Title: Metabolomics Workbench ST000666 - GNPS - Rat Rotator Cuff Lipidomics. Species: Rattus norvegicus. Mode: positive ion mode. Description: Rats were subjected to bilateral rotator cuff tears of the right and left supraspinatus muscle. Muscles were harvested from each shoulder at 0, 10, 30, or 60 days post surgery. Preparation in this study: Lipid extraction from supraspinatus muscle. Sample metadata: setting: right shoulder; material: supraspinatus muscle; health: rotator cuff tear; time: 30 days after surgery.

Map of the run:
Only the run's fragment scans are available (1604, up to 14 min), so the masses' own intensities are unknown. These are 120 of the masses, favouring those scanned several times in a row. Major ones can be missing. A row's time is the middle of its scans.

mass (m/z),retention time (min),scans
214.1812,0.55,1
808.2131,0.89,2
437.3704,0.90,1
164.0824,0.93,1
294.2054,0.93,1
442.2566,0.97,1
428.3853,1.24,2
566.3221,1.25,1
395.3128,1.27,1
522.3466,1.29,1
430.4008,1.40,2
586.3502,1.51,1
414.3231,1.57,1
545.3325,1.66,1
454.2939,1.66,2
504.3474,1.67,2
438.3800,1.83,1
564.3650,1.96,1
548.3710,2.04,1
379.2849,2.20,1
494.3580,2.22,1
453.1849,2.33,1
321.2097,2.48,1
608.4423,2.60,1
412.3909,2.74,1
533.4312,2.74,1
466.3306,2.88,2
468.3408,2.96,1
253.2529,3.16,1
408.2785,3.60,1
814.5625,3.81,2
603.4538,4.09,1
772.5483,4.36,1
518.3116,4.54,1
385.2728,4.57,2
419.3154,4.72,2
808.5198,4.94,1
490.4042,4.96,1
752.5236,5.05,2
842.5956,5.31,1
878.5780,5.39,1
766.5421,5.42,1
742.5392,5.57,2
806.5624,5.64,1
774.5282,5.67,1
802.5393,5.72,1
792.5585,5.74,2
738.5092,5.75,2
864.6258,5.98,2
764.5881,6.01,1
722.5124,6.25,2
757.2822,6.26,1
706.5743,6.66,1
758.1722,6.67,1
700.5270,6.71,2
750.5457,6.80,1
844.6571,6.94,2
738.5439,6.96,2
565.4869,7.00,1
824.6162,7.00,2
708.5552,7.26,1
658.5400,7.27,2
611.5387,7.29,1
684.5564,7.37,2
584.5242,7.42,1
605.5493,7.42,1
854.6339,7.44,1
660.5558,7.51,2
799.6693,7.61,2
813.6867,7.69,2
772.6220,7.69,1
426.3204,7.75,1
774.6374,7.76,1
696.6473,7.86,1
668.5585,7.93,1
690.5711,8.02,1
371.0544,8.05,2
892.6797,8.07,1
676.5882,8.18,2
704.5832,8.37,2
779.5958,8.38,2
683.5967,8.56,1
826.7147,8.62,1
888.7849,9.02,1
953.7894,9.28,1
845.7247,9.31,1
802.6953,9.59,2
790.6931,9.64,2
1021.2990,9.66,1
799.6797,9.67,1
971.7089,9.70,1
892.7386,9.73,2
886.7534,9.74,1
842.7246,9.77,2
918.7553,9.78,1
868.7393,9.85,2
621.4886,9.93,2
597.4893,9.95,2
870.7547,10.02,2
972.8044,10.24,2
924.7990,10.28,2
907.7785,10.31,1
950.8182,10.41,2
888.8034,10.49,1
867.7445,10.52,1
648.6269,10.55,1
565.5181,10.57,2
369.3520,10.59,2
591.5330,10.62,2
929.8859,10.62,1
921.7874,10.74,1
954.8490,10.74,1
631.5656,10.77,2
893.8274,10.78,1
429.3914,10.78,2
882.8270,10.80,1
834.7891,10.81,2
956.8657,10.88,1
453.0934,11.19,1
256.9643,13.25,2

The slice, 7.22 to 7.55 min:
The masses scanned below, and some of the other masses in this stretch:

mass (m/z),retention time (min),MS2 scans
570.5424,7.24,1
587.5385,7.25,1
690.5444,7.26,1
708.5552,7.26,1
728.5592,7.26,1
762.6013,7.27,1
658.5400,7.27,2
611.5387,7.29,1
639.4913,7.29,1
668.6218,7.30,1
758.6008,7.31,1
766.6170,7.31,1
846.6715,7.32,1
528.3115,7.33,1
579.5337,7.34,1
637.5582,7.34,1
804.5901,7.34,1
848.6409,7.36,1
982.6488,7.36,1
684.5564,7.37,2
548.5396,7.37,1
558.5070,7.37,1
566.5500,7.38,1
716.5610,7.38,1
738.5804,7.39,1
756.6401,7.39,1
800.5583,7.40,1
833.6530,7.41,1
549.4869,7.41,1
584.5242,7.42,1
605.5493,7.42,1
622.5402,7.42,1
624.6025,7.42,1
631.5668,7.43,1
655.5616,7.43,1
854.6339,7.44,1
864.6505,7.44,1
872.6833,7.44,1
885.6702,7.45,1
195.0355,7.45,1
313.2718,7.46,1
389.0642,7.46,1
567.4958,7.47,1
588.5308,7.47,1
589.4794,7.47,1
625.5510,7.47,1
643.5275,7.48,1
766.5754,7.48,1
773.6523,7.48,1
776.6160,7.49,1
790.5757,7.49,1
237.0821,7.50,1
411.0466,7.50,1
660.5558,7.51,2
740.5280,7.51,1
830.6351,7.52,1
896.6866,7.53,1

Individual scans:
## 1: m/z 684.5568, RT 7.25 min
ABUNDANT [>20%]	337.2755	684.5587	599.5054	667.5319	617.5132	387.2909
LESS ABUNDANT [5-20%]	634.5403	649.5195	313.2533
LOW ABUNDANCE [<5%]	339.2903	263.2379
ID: Ion formula C43H74NO5+; adduct and structure open. Likely class: Glycerolipids.
Annotated peaks: 684.5587: C43H74NO5+ precursor | 667.5319: C43H71O5+ (NH3 lost) | 649.5195: C43H69O4+ (H2O + NH3 lost) | 634.5403: C39H72NO5+ (C4H2 lost) | 617.5132: C39H69O5+ (C4H5N lost) | 599.5054: C39H67O4+ (C4H7NO lost) | 387.2909: C25H39O3+ | 339.2903: C21H39O3+ | 313.2533: C22H33O+ | 263.2379: C18H31O+

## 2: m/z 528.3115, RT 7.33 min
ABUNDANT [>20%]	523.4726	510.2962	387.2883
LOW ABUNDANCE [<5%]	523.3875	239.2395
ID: Level 3: LPE 22:5 | C27H46NO7P | [M+H]+.
Annotated peaks: 510.2962: C27H45NO6P+ (H2O lost) | 387.2883: C25H39O3+ (C2H8NO4P lost)

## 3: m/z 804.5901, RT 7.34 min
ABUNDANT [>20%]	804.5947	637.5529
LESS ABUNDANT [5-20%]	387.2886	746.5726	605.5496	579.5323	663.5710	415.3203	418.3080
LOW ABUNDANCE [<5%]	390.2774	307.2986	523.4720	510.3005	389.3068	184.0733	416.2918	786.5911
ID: Ion formula C47H83NO7P+; adduct and structure open.
Annotated peaks: 804.5947: C47H83NO7P+ precursor | 663.5710: C45H75O3+ (C2H8NO4P lost) | 605.5496: C39H73O4+ (C8H10NO3P lost) | 579.5323: C37H71O4+ | 523.4720: C33H63O4+ | 510.3005: C27H45NO6P+ | 415.3203: C27H43O3+ | 389.3068: C25H41O3+ | 387.2886: C25H39O3+ | 307.2986: C21H39O+ | 184.0733: C5H15NO4P+

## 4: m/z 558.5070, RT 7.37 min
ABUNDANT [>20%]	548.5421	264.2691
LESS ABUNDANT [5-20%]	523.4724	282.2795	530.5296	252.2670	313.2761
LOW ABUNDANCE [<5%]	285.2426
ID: Tentative composition C33H68NO5+. This scan alone may not settle the call.
Annotated peaks: 523.4724: C33H63O4+ (H2O + NH3 lost) | 285.2426: C17H33O3+ | 282.2795: C18H36NO+ | 264.2691: C18H34N+

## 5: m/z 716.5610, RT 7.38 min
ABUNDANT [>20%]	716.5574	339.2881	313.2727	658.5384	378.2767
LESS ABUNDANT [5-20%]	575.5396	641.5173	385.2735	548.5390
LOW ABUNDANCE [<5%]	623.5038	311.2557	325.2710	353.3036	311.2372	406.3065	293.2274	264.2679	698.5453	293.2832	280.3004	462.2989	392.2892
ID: Likely formula C40H78NO7P ([M+H]+, ion C40H79NO7P+). Likely class: Glycerophospholipids.
Annotated peaks: 716.5574: C40H79NO7P+ precursor | 698.5453: C40H77NO6P+ (H2O lost) | 575.5396: C38H71O3+ (C2H8NO4P lost) | 548.5390: C36H70NO2+ (C4H9O5P lost) | 406.3065: C21H45NO4P+ | 378.2767: C19H41NO4P+ | 353.3036: C22H41O3+ | 339.2881: C21H39O3+ | 313.2727: C19H37O3+ | 311.2372: C22H31O+ | 293.2832: C20H37O+ | 293.2274: C22H29+ | 280.3004: C19H38N+ | 264.2679: C18H34N+

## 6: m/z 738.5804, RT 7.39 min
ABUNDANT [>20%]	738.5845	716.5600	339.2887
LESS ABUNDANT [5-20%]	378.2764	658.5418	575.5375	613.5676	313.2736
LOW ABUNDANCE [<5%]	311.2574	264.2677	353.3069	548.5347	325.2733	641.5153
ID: Tentative composition C43H81NO6P+.

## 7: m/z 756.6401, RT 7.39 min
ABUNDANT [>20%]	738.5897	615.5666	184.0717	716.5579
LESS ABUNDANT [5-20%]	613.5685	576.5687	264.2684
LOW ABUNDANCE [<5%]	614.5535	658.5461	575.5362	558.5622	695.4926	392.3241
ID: Tentative composition C44H86NO8+. This scan alone may not settle the call.

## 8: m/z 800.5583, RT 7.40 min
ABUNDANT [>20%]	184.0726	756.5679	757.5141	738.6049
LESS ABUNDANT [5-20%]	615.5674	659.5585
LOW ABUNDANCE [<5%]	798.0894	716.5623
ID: Tentative composition C47H79NO7P+. This scan alone may not settle the call.
Annotated peaks: 757.5141: C45H74O7P+ (C2H5N lost) | 756.5679: C46H79NO5P+ (CO2 lost) | 615.5674: C41H75O3+ (C6H4NO4P lost) | 184.0726: C5H15NO4P+

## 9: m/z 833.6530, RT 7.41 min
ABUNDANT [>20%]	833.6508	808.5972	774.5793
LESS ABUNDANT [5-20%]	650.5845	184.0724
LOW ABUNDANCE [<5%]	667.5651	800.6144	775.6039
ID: Tentative composition C47H91N2NaO6P+.

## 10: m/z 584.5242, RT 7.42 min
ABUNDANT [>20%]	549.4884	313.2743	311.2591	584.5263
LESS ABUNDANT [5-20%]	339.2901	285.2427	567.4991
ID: [M+NH4]+ of DG 32:1, C35H66O5 (rule-based lipid annotation).
Annotated peaks: 584.5263: C35H70NO5+ precursor | 567.4991: C35H67O5+ (NH3 lost) | 549.4884: C35H65O4+ (H2O + NH3 lost) | 339.2901: C21H39O3+ | 313.2743: C19H37O3+ | 311.2591: C19H35O3+ | 285.2427: C17H33O3+

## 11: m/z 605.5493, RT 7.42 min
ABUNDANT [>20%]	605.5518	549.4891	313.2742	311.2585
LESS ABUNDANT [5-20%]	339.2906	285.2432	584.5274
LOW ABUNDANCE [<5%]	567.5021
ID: Candidate ion formulas, none certain: C39H73O4+, score 0.81. Top candidate: [M+H]+ of C39H72O4. Assuming C39H73O4+: assigned ions: 549.4891 C35H65O4+, 339.2906 C21H39O3+, 313.2742 C19H37O3+, 311.2585 C19H35O3+, 285.2432 C17H33O3+. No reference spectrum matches.

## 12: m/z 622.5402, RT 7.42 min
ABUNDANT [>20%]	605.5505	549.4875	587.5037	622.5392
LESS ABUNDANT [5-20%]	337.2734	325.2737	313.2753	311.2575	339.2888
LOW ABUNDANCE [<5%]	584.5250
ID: Ion formula C38H72NO5+; adduct and structure open.

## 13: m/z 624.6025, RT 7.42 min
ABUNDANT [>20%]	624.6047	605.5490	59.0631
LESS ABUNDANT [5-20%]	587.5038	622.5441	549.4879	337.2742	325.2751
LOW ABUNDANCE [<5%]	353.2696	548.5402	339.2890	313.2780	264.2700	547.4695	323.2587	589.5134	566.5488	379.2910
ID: Likely inorganic or metal-containing ion. This scan alone may not settle the call.

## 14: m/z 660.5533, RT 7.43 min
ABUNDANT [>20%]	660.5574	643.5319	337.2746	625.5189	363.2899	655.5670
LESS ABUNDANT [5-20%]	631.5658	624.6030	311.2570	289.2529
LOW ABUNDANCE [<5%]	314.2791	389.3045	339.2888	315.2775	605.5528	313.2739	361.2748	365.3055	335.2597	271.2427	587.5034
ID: The fragments point to diacylglycerol: DG 18:2_20:3, C41H70O5, [M+NH4]+.
Annotated peaks: 660.5574: C41H74NO5+ precursor | 643.5319: C41H71O5+ (NH3 lost) | 625.5189: C41H69O4+ (H2O + NH3 lost) | 605.5528: C39H73O4+ (C2HNO lost) | 389.3045: C25H41O3+ | 365.3055: C23H41O3+ | 363.2899: C23H39O3+ | 361.2748: C23H37O3+ | 339.2888: C21H39O3+ | 337.2746: C21H37O3+ | 313.2739: C19H37O3+ | 311.2570: C19H35O3+ | 289.2529: C20H33O+

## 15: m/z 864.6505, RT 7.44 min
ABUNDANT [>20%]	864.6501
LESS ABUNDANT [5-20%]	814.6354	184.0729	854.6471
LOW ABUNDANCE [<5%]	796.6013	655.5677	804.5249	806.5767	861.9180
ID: PC 42:5, C50H90NO8P, [M+H]+; phosphatidylcholine by its class-specific fragments.
Annotated peaks: 864.6501: C50H91NO8P+ precursor | 814.6354: C46H89NO8P+ (C4H2 lost) | 796.6013: C49H83NO5P+ | 655.5677: C43H75O4+ | 184.0729: C5H15NO4P+

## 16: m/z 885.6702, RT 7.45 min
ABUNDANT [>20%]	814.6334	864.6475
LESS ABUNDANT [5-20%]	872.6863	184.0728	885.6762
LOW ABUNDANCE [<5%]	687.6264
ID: Tentative composition C49H94N2O9P+.
Annotated peaks: 885.6762: C49H94N2O9P+ precursor | 814.6334: C46H89NO8P+ (C3H5NO lost) | 184.0728: C5H15NO4P+

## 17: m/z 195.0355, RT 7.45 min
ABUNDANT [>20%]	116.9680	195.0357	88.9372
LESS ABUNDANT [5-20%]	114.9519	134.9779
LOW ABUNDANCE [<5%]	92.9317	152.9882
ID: Likely inorganic or metal-containing ion.

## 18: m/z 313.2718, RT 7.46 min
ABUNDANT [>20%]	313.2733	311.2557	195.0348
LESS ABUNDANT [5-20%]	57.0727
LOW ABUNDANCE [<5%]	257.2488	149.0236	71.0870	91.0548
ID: Tentative composition C19H37O3+.

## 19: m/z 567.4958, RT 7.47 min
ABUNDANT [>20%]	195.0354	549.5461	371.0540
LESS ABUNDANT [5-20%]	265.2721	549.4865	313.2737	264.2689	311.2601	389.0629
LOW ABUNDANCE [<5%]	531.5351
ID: Appears at about the same time as scan 10, and the two masses fit one molecule, C35H66O5, as [M+NH4]+ there and [M+H]+ here. The ion is then C35H67O5+.

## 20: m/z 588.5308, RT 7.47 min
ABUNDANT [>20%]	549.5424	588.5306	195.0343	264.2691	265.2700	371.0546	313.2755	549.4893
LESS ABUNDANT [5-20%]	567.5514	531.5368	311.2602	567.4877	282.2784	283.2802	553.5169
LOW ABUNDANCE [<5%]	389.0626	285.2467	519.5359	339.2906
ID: Tentative composition C36H71NNaO3+. This scan alone may not settle the call. Much of the strong signal is not assigned to this ion.

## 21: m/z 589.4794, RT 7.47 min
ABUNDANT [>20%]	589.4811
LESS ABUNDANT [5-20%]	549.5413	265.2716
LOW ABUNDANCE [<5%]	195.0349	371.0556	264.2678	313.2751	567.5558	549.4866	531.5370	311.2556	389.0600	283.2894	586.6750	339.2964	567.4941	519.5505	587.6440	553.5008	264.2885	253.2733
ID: Comes out with scan 10, and together they fit one molecule, C35H66O5, as [M+NH4]+ there and [M+Na]+ here. The ion is then C35H66NaO5+.

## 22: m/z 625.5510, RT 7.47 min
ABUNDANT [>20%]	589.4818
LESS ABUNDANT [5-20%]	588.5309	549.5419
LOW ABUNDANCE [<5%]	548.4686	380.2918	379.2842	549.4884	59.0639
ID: Ion formula C37H73N2O5+; adduct and structure open. This ion alone may not settle the call. Much of the strong signal is not assigned to this ion.

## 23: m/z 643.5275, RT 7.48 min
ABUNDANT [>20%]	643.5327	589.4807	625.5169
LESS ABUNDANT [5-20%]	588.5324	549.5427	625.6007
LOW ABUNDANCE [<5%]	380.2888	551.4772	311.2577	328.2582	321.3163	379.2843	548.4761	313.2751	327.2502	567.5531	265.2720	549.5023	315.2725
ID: Elutes with scan 14, and the two masses fit one molecule, C41H70O5, as [M+NH4]+ there and [M+H]+ here. So this ion is probably C41H71O5+.
Annotated peaks: 643.5327: C41H71O5+ precursor | 625.5169: C41H69O4+ (H2O lost) | 589.4807: C37H65O5+ (C4H6 lost) | 379.2843: C23H39O4+ | 321.3163: C22H41O+ | 311.2577: C19H35O3+

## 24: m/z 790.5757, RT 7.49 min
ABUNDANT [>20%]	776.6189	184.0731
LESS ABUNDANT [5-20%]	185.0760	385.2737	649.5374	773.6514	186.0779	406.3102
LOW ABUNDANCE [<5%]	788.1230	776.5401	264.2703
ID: [M+H]+ of PC O-38:7, C46H80NO7P (rule-based lipid annotation).
Annotated peaks: 385.2737: C25H37O3+ | 184.0731: C5H15NO4P+

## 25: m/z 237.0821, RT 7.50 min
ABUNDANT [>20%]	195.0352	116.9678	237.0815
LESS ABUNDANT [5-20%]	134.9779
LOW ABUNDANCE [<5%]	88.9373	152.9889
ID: Likely inorganic or metal-containing ion.

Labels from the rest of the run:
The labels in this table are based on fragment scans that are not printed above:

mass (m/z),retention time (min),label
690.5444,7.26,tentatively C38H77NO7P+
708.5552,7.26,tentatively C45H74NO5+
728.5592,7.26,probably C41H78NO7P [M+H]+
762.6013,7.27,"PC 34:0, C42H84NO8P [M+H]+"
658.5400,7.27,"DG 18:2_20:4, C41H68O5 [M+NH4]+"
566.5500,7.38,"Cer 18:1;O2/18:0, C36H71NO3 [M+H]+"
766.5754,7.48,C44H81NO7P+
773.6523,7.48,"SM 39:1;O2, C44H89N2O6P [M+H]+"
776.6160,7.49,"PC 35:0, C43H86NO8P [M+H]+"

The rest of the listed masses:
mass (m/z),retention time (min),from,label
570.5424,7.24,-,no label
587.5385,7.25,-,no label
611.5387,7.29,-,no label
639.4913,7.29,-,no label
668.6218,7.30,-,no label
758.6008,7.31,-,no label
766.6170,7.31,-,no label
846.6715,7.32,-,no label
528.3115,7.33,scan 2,"LPE 22:5, C27H46NO7P [M+H]+"
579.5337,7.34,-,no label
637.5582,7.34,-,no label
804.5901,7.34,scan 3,C47H83NO7P+
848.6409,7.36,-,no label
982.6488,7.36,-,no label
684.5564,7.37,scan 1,C43H74NO5+
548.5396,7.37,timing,probably [M+H-H2O]+ of the molecule that gives 566.5500 (Cer 18:1;O2/18:0)
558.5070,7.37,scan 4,tentatively C33H68NO5+
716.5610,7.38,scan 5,probably C40H78NO7P [M+H]+
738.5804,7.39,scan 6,tentatively C43H81NO6P+
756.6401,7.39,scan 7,tentatively C44H86NO8+
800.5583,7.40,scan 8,tentatively C47H79NO7P+
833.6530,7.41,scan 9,tentatively C47H91N2NaO6P+
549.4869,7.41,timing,probably [M+H-H2O]+ of the molecule that gives 584.5242 (DG 32:1)
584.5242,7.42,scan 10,"DG 32:1, C35H66O5 [M+NH4]+"
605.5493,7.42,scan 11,no label
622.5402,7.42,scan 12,probably C38H72NO5+
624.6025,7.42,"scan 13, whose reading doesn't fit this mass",no label
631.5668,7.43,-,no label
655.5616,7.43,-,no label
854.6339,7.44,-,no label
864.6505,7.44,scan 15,"PC 42:5, C50H90NO8P [M+H]+"
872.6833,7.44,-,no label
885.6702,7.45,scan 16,tentatively C49H94N2O9P+
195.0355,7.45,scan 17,probably an inorganic or metal-containing ion
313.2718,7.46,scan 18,tentatively C19H37O3+
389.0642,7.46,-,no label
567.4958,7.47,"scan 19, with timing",probably [M+H]+ of the molecule that gives 584.5242 (DG 32:1)
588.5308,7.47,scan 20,tentatively C36H71NNaO3+ (the spectrum may be mixed)
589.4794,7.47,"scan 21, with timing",probably [M+Na]+ of the molecule that gives 584.5242 (DG 32:1)
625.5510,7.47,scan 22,probably C37H73N2O5+ (the spectrum may be mixed)
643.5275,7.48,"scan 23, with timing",probably [M+H]+ of the molecule that gives 660.5558 (DG 18:2_20:3)
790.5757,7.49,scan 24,"PC O-38:7, C46H80NO7P [M+H]+"
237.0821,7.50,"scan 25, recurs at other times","probably an inorganic or metal-containing ion (perhaps background, or a peak's tail)"
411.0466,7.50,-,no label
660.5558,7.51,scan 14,"DG 18:2_20:3, C41H70O5 [M+NH4]+"
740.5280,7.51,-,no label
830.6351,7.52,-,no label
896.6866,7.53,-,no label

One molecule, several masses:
- At 7.38 min, 2 masses probably come from one molecule, Cer 18:1;O2/18:0 (C36H71NO3): 566.5500 [M+H]+ and 548.5396 [M+H-H2O]+.
- At 7.42 min, 4 masses probably come from one molecule, DG 32:1 (C35H66O5): 584.5242 [M+NH4]+, 567.4958 [M+H]+, 589.4794 [M+Na]+ and 549.4869 [M+H-H2O]+.
- At 7.51 min, 2 masses probably come from one molecule, DG 18:2_20:3 (C41H70O5): 660.5558 [M+NH4]+ and 643.5275 [M+H]+.